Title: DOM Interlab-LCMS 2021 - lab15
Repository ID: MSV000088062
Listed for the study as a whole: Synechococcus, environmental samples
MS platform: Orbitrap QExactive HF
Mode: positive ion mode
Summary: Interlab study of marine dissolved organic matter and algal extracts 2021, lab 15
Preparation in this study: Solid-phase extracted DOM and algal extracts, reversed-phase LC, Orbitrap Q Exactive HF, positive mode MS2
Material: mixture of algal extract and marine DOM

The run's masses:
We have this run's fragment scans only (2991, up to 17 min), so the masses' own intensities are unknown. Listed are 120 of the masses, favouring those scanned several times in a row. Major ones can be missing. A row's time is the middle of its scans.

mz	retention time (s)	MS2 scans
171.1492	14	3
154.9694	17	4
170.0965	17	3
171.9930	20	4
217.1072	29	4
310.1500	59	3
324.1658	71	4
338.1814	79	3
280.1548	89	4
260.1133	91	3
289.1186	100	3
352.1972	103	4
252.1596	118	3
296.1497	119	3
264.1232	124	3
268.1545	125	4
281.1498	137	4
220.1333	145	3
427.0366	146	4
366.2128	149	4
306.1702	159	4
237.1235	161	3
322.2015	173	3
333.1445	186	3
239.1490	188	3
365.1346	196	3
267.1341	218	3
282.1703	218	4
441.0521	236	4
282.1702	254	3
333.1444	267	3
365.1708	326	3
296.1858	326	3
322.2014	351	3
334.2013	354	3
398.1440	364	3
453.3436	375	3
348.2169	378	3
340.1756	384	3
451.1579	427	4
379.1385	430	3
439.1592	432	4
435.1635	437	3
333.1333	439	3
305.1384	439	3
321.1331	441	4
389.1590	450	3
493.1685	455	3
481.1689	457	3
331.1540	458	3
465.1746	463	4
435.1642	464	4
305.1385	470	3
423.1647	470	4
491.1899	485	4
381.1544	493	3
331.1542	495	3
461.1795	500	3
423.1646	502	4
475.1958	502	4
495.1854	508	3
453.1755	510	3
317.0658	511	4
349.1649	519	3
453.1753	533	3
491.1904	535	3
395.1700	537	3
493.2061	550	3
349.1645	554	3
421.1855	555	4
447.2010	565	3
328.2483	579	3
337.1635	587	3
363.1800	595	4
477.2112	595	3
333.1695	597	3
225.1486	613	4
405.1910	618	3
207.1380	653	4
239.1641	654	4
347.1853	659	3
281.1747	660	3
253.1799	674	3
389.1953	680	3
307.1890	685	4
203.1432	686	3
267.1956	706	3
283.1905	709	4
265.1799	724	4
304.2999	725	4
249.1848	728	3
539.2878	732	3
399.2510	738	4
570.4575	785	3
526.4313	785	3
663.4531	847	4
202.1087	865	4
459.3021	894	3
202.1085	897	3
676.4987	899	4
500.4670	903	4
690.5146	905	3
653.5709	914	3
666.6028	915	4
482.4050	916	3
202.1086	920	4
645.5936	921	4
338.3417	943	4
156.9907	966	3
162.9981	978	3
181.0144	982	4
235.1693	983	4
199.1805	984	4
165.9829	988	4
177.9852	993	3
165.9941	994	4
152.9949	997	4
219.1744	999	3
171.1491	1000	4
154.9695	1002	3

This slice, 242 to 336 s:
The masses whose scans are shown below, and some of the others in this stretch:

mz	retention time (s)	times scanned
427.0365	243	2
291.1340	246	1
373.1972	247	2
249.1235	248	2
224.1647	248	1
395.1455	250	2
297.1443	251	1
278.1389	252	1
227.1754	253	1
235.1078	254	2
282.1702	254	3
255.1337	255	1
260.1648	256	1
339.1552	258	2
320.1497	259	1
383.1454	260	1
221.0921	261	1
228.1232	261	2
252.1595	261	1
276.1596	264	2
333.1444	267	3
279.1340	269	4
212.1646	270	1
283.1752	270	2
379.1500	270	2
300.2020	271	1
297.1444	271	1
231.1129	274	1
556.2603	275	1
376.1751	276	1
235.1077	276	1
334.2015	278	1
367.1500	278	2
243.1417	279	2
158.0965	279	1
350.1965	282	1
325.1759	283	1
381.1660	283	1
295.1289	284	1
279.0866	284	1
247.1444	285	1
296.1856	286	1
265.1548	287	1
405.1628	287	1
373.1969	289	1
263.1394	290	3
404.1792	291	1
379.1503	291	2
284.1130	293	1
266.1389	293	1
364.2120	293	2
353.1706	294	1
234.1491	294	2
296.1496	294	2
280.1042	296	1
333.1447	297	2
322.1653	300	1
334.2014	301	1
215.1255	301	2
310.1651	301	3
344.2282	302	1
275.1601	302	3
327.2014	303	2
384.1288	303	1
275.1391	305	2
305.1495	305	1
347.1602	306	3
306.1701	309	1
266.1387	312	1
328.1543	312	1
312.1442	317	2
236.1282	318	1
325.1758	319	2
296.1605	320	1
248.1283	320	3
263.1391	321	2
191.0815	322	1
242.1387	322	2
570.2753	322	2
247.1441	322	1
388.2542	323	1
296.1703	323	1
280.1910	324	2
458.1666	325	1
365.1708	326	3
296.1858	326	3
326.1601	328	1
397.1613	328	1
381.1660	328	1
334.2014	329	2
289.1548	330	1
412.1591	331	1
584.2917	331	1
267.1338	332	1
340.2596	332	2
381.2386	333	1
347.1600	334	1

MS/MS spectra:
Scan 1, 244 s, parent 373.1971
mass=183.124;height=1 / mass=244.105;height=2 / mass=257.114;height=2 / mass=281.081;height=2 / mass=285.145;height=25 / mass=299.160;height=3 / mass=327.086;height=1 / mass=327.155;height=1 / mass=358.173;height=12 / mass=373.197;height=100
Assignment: C17H29N2O7+; most likely C17H28N2O7 as [M+H]+. No structure assigned. (p = 0.89). Class: Carboxylic acids and derivatives.
Peak assignments: m/z 257.114 C11H17N2O5+; m/z 285.145 C13H21N2O5+ loss of C4H8O2; m/z 327.155 C15H23N2O6+ loss of C2H6O; m/z 358.173 C16H26N2O7+•; m/z 373.197 C17H29N2O7+ precursor

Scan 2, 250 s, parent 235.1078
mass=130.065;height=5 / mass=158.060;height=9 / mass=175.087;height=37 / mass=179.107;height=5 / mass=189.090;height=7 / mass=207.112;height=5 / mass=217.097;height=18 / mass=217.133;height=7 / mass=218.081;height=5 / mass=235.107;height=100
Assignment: Composition C12H15N2O3+; not identified further. A better scan would help confirm this. (p = 0.98).
Peak assignments: m/z 130.065 C9H8N+; m/z 158.060 C10H8NO+ loss of C2H7NO2; m/z 175.087 C10H11N2O+ loss of C2H4O2; m/z 179.107 C11H15O2+ loss of CN2O; m/z 218.081 C12H12NO3+ loss of NH3; m/z 235.107 C12H15N2O3+ precursor

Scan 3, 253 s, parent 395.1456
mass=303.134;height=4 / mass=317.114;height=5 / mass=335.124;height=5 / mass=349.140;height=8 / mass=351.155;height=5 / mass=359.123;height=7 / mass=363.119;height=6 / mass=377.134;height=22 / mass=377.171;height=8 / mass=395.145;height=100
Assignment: No confident formula. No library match.

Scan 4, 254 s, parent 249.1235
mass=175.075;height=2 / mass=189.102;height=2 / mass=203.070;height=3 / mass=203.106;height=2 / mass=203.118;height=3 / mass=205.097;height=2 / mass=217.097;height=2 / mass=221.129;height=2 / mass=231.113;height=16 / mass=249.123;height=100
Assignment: C13H17N2O3+; most likely C13H16N2O3 as [M+H]+. No structure assigned. (p = 0.73).
Peak assignments: m/z 175.075 C11H11O2+ loss of C2H6N2O; m/z 189.102 C11H13N2O+ loss of C2H4O2; m/z 203.070 C12H11O3+ loss of CH6N2; m/z 203.118 C12H15N2O+ loss of CH2O2; m/z 205.097 C11H13N2O2+ loss of C2H4O; m/z 217.097 C12H13N2O2+ loss of CH4O; m/z 221.129 C12H17N2O2+ loss of CO; m/z 231.113 C13H15N2O2+ loss of H2O; m/z 249.123 C13H17N2O3+ precursor

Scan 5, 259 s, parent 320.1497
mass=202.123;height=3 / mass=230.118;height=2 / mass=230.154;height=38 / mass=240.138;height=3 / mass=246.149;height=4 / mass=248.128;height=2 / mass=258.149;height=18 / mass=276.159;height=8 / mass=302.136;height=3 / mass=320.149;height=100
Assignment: C17H22NO5+; most likely C17H21NO5 as [M+H]+. No structure assigned. (p = 0.86).
Peak assignments: m/z 202.123 C13H16NO+; m/z 230.118 C14H16NO2+ loss of C3H6O3; m/z 230.154 C15H20NO+ loss of C2H2O4; m/z 240.138 C16H18NO+ loss of CH4O4; m/z 246.149 C15H20NO2+ loss of C2H2O3; m/z 258.149 C16H20NO2+ loss of CH2O3; m/z 320.149 C17H22NO5+ precursor

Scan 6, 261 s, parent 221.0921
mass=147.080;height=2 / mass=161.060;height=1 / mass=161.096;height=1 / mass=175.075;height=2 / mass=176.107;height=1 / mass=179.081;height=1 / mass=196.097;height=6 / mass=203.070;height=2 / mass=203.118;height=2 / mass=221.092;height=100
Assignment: Ion formula probably C11H13N2O3+.

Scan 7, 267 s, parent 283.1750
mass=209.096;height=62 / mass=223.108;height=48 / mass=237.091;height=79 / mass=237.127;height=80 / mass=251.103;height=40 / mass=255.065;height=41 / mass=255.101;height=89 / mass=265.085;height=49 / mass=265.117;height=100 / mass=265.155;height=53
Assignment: No confident formula. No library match.

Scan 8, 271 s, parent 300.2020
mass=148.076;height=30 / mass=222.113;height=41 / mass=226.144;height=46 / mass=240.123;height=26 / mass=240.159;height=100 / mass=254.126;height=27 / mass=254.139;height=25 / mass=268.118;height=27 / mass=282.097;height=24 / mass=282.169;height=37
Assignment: No confident formula. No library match.

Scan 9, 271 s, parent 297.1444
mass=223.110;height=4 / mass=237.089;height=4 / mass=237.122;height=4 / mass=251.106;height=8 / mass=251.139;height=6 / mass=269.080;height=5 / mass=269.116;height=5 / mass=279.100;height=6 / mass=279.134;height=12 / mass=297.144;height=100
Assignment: Composition C14H21N2O5+; not identified further. A better scan would help confirm this.

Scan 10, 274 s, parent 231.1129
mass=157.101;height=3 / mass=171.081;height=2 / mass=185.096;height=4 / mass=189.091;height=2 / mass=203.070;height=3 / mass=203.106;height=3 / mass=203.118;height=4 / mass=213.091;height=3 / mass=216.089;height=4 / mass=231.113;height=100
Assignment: C13H15N2O2+; most likely C13H14N2O2 as [M+H]+. No structure assigned. (p = 0.95).
Peak assignments: m/z 157.101 C12H13+ loss of CH2N2O2; m/z 171.081 C12H11O+ loss of CH4N2O; m/z 189.091 C12H13O2+ loss of CH2N2; m/z 203.118 C12H15N2O+ loss of CO; m/z 216.089 C12H12N2O2+•; m/z 231.113 C13H15N2O2+ precursor

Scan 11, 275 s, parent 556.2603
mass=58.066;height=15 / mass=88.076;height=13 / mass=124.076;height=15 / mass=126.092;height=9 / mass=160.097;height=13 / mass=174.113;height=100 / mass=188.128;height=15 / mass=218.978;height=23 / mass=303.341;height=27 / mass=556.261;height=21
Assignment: Ion formula probably C23H42NO14+. A better scan would help confirm this. (p = 0.71).
Peak assignments: m/z 58.066 C3H8N+; m/z 88.076 C4H10NO+; m/z 124.076 C7H10NO+; m/z 126.092 C7H12NO+; m/z 160.097 C7H14NO3+; m/z 174.113 C8H16NO3+; m/z 188.128 C9H18NO3+; m/z 556.261 C23H42NO14+ precursor

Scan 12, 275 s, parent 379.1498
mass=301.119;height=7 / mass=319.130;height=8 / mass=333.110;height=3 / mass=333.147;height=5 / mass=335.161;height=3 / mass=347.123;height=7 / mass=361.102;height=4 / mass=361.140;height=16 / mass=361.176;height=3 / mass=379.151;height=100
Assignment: Ion formula probably C18H23N2O7+. (p = 0.88).
Peak assignments: m/z 301.119 C16H17N2O4+ loss of C2H6O3; m/z 319.130 C16H19N2O5+ loss of C2H4O2; m/z 333.110 C16H17N2O6+ loss of C2H6O; m/z 335.161 C17H23N2O5+ loss of CO2; m/z 361.140 C18H21N2O6+ loss of H2O; m/z 379.151 C18H23N2O7+ precursor

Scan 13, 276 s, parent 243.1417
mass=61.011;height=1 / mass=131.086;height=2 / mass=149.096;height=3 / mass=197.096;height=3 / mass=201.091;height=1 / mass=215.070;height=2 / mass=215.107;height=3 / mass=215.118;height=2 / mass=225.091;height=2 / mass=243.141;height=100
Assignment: No confident formula. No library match.

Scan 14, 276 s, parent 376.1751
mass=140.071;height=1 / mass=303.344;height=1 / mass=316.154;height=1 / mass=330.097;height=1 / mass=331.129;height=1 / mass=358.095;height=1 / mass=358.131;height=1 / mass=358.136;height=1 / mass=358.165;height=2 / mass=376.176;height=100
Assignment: Ion formula probably C20H26NO6+. A better scan would help confirm this.

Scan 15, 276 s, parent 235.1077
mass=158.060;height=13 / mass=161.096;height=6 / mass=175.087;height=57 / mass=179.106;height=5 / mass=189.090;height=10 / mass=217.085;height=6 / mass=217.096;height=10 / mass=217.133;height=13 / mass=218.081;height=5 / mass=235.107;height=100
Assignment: C12H15N2O3+; most likely C12H14N2O3 as [M+H]+. No structure assigned. (p = 0.81).
Peak assignments: m/z 158.060 C10H8NO+ loss of C2H7NO2; m/z 161.096 C11H13O+ loss of CH2N2O2; m/z 175.087 C10H11N2O+ loss of C2H4O2; m/z 179.106 C11H15O2+ loss of CN2O; m/z 218.081 C12H12NO3+ loss of NH3; m/z 235.107 C12H15N2O3+ precursor

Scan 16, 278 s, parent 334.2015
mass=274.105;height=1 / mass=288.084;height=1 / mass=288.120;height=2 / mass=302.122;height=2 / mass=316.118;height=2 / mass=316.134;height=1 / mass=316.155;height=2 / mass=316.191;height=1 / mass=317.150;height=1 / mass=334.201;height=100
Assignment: Ion formula probably C19H28NO4+.

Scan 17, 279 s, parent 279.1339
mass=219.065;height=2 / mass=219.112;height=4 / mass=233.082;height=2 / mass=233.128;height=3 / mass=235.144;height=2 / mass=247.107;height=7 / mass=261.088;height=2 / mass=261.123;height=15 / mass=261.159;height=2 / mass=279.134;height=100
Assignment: Ion formula probably C14H19N2O4+. (p = 0.90).
Peak assignments: m/z 233.082 C13H13O4+ loss of CH6N2; m/z 233.128 C13H17N2O2+ loss of CH2O2; m/z 261.123 C14H17N2O3+ loss of H2O; m/z 279.134 C14H19N2O4+ precursor

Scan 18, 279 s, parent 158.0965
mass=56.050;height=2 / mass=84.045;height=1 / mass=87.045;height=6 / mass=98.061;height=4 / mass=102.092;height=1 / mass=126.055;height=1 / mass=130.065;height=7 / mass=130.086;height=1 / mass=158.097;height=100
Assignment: Ion formula probably C11H12N+.

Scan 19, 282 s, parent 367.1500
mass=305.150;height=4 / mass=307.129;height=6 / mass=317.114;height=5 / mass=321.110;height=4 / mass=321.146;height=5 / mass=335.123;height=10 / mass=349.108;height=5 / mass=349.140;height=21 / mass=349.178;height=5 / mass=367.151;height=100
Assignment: C17H23N2O7+; most likely C17H22N2O7 as [M+H]+. No structure assigned. A better scan would help confirm this. (p = 0.77).
Peak assignments: m/z 305.150 C16H21N2O4+ loss of CH2O3; m/z 307.129 C15H19N2O5+ loss of C2H4O2; m/z 317.114 C16H17N2O5+; m/z 321.110 C15H17N2O6+ loss of C2H6O; m/z 321.146 C16H21N2O5+ loss of CH2O2; m/z 349.140 C17H21N2O6+ loss of H2O; m/z 367.151 C17H23N2O7+ precursor

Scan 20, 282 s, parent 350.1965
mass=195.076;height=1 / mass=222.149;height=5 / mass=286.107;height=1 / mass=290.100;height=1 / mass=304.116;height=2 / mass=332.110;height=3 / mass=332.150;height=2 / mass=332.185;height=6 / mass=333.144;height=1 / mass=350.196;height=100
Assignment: Ion formula probably C19H28NO5+.

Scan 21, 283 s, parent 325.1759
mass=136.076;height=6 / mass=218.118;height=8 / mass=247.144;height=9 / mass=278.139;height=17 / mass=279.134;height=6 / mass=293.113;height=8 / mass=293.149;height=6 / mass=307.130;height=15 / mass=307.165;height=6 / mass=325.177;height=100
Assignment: Ion formula probably C16H25N2O5+. A better scan would help confirm this. (p = 0.77).
Peak assignments: m/z 136.076 C8H10NO+; m/z 218.118 C13H16NO2+; m/z 247.144 C14H19N2O2+ loss of C2H6O3; m/z 278.139 C15H20NO4+ loss of CH5NO; m/z 279.134 C14H19N2O4+ loss of C2H6O; m/z 293.149 C15H21N2O4+ loss of CH4O; m/z 325.177 C16H25N2O5+ precursor

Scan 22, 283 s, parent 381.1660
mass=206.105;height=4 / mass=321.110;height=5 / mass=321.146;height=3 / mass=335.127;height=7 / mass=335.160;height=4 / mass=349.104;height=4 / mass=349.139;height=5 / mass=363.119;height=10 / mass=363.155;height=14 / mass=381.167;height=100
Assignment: Reads as metal adduct ion. (p = 0.62)

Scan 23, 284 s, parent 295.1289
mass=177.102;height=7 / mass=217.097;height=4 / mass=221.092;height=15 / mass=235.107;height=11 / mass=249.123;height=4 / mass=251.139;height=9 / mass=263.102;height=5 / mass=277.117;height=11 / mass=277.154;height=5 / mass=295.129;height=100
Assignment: C14H19N2O5+; most likely C14H18N2O5 as [M+H]+. No structure assigned.

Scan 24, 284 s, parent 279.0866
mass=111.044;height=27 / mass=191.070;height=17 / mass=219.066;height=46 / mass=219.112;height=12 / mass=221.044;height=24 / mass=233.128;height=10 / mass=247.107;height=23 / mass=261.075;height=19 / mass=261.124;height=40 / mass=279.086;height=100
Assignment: Composition C14H15O6+; not identified further. A better scan would help confirm this.

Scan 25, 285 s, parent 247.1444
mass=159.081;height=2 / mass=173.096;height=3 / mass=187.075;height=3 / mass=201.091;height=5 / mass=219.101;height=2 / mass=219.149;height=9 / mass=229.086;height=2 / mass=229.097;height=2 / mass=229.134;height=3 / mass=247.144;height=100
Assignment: Ion formula probably C14H19N2O2+. (p = 0.52).
Peak assignments: m/z 159.081 C11H11O+ loss of C3H8N2O; m/z 173.096 C12H13O+ loss of C2H6N2O; m/z 187.075 C12H11O2+ loss of C2H8N2; m/z 201.091 C13H13O2+ loss of CH6N2; m/z 219.149 C13H19N2O+ loss of CO; m/z 229.134 C14H17N2O+ loss of H2O; m/z 247.144 C14H19N2O2+ precursor

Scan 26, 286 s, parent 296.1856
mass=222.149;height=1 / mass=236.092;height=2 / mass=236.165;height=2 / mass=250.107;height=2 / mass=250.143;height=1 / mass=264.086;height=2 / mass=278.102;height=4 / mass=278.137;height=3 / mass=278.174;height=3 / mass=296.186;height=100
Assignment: Precursor loses C2H4O2 to 236.165. No confident formula. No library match.

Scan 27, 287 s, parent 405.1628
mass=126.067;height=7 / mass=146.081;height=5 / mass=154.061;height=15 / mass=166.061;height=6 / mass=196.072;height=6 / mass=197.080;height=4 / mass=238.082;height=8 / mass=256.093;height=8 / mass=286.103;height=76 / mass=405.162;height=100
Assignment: Fragments with one fitting formula: 154.061 C6H8N3O2+, 146.081 C6H12NO3+, 126.067 C5H8N3O+. Formula candidates: C16H21N8O5+ 0.29; C15H25N4O9+ 0.09. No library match.

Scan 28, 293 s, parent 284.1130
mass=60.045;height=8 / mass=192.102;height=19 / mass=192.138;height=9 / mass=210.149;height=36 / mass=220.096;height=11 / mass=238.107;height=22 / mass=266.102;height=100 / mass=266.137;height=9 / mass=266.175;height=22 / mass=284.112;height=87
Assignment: C13H18NO6+; most likely C13H17NO6 as [M+H]+. No structure assigned. (p = 0.87).
Peak assignments: m/z 60.045 C2H6NO+; m/z 192.102 C11H14NO2+ loss of C2H4O4; m/z 238.107 C12H16NO4+ loss of CH2O2; m/z 266.102 C13H16NO5+ loss of H2O; m/z 284.112 C13H18NO6+ precursor

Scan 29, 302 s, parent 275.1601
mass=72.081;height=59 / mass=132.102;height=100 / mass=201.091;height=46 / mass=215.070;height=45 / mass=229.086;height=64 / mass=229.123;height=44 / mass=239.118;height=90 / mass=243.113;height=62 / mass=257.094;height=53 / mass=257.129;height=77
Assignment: C12H23N2O5+; most likely C12H22N2O5 as [M+H]+. No structure assigned.

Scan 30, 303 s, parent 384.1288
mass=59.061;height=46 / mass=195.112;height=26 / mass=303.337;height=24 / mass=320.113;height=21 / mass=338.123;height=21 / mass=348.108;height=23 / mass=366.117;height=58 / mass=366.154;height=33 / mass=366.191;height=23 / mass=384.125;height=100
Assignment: Precursor loses CH2O2 + H2O to 320.113. Fragments with one fitting formula: 59.061 C2H7N2+. No confident formula. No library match.

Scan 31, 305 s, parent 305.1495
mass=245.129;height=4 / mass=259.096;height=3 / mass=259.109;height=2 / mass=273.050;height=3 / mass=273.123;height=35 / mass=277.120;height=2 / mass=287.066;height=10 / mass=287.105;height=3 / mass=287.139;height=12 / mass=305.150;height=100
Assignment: C16H21N2O4+; most likely C16H20N2O4 as [M+H]+. No structure assigned. (p = 0.86).
Peak assignments: m/z 245.129 C14H17N2O2+ loss of C2H4O2; m/z 259.109 C14H15N2O3+ loss of C2H6O; m/z 273.123 C15H17N2O3+ loss of CH4O; m/z 277.120 C14H17N2O4+ loss of C2H4; m/z 287.139 C16H19N2O3+ loss of H2O; m/z 305.150 C16H21N2O4+ precursor
Structure candidates for C16H20N2O4 [M+H]+, most likely first: Tomaymycin, CC=C1CC2C(OC)Nc3cc(O)c(OC)cc3C(=O)N2C1: 0.27; not listed: 0.73

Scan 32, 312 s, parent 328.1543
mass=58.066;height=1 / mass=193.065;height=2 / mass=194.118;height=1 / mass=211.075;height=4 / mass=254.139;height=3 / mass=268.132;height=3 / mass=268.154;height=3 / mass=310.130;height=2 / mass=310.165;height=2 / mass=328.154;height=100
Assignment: C19H22NO4+; most likely C19H21NO4 as [M+H]+. No structure assigned.

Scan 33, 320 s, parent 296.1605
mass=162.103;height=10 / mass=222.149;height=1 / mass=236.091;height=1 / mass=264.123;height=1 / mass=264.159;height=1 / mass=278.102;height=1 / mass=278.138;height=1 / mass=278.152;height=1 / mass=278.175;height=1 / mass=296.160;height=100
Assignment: Ion formula probably C14H22N3O4+. This ion alone may not settle the call. (p = 0.84).
Peak assignments: m/z 162.103 C9H12N3+; m/z 222.149 C13H20NO2+ loss of CH2N2O2; m/z 296.160 C14H22N3O4+ precursor

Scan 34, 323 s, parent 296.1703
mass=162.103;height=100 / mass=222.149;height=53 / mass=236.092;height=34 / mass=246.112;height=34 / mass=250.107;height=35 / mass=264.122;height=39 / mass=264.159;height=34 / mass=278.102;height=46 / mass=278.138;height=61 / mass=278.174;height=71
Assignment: Fragments with one fitting formula: 162.103 C9H12N3+. No confident formula. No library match.

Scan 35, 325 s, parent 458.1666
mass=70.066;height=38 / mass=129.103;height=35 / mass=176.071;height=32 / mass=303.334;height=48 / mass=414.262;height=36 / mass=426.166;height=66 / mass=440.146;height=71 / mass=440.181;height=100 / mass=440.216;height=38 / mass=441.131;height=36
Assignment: Fragments with one fitting formula: 129.103 C6H13N2O+, 70.066 C4H8N+. Commonly read as 70.066 (proline immonium), though other structures fit. No confident formula. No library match.

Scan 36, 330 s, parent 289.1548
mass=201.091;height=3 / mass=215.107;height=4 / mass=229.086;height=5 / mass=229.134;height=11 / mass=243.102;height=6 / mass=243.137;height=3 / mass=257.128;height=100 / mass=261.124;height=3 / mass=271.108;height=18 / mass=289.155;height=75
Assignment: Composition C16H21N2O3+; not identified further. (p = 1.00).
Peak assignments: m/z 229.086 C14H13O3+ loss of C2H8N2; m/z 229.134 C14H17N2O+ loss of C2H4O2; m/z 243.102 C15H15O3+ loss of CH6N2; m/z 257.128 C15H17N2O2+ loss of CH4O; m/z 289.155 C16H21N2O3+ precursor

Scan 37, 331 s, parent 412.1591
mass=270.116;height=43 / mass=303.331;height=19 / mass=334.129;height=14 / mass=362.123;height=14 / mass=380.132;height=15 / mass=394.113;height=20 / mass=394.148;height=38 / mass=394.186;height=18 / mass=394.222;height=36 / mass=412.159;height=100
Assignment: No confident formula. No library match.

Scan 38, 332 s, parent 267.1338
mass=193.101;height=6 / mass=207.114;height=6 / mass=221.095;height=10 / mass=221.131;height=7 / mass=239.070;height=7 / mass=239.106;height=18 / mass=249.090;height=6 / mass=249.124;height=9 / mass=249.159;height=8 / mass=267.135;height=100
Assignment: Ion formula probably C13H19N2O4+.

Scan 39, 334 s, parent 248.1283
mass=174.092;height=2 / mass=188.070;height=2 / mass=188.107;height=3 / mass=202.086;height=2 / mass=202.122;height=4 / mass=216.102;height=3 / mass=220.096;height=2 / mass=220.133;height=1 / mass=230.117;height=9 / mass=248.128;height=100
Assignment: Composition C14H18NO3+; not identified further. (p = 0.99).
Peak assignments: m/z 174.092 C11H12NO+ loss of C3H6O2; m/z 188.070 C11H10NO2+ loss of C3H8O; m/z 188.107 C12H14NO+ loss of C2H4O2; m/z 202.122 C13H16NO+ loss of CH2O2; m/z 216.102 C13H14NO2+ loss of CH4O; m/z 220.133 C13H18NO2+ loss of CO; m/z 230.117 C14H16NO2+ loss of H2O; m/z 248.128 C14H18NO3+ precursor

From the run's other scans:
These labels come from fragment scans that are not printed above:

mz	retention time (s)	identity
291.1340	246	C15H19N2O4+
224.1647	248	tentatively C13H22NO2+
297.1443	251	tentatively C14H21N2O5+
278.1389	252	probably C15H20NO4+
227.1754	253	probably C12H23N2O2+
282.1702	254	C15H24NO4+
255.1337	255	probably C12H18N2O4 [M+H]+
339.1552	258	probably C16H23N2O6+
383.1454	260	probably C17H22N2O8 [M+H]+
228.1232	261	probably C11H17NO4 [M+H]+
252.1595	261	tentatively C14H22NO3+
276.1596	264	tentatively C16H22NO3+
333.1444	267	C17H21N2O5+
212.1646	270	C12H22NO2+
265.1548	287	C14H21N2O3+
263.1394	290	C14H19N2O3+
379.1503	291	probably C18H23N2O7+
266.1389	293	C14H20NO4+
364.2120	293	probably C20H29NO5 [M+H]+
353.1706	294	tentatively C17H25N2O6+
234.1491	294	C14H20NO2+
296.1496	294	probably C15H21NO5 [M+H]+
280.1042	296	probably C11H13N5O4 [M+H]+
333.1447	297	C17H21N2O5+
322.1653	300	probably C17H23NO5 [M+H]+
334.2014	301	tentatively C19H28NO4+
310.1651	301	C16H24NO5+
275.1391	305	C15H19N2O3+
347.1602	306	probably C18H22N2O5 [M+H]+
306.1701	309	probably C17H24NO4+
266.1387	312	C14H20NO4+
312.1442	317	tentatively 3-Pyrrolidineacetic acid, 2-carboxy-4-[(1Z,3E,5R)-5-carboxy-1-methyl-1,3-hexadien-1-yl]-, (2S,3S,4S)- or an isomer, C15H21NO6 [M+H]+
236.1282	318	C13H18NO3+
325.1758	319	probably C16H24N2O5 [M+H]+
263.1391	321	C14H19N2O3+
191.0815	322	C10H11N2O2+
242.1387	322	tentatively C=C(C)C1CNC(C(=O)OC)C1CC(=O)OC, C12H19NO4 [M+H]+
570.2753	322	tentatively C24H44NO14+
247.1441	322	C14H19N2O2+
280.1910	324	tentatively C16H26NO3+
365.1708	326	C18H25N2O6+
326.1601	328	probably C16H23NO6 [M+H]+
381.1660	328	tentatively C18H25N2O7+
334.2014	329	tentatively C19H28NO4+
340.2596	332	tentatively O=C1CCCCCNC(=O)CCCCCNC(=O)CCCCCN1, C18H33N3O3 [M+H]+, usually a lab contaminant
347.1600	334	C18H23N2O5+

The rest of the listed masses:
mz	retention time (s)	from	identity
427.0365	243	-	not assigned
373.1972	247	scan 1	probably C17H28N2O7 [M+H]+
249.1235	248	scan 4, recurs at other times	probably C13H16N2O3 [M+H]+ (perhaps background, or a peak's tail)
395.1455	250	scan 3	not assigned
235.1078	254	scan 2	probably C12H15N2O3+
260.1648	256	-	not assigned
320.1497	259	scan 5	probably C17H21NO5 [M+H]+
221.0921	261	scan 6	tentatively C11H13N2O3+
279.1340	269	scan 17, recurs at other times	tentatively C14H19N2O4+ (perhaps background, or a peak's tail)
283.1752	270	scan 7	not assigned
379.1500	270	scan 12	tentatively C18H23N2O7+
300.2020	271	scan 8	not assigned
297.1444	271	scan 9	probably C14H21N2O5+
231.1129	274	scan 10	probably C13H14N2O2 [M+H]+
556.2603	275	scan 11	tentatively C23H42NO14+
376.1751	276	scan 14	tentatively C20H26NO6+
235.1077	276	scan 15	probably C12H14N2O3 [M+H]+
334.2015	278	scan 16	tentatively C19H28NO4+
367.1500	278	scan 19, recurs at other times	probably C17H22N2O7 [M+H]+ (perhaps background, or a peak's tail)
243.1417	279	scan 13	not assigned
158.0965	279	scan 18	tentatively C11H12N+
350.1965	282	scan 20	tentatively C19H28NO5+
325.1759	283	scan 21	tentatively C16H25N2O5+
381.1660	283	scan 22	probably a metal adduct ion
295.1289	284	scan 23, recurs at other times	probably C14H18N2O5 [M+H]+ (perhaps background, or a peak's tail)
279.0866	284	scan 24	probably C14H15O6+
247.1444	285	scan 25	tentatively C14H19N2O2+
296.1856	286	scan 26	not assigned
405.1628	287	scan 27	not assigned
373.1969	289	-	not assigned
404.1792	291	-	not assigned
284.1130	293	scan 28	probably C13H17NO6 [M+H]+
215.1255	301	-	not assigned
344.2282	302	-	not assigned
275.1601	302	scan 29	probably C12H22N2O5 [M+H]+
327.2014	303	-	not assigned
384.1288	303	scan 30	not assigned
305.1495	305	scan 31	probably C16H20N2O4 [M+H]+
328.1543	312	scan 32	probably C19H21NO4 [M+H]+
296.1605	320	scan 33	tentatively C14H22N3O4+
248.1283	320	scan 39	C14H18NO3+
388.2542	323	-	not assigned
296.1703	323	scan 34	not assigned
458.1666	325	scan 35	not assigned
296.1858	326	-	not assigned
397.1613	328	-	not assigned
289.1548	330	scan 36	C16H21N2O3+
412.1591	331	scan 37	not assigned
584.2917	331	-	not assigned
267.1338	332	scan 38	tentatively C13H19N2O4+
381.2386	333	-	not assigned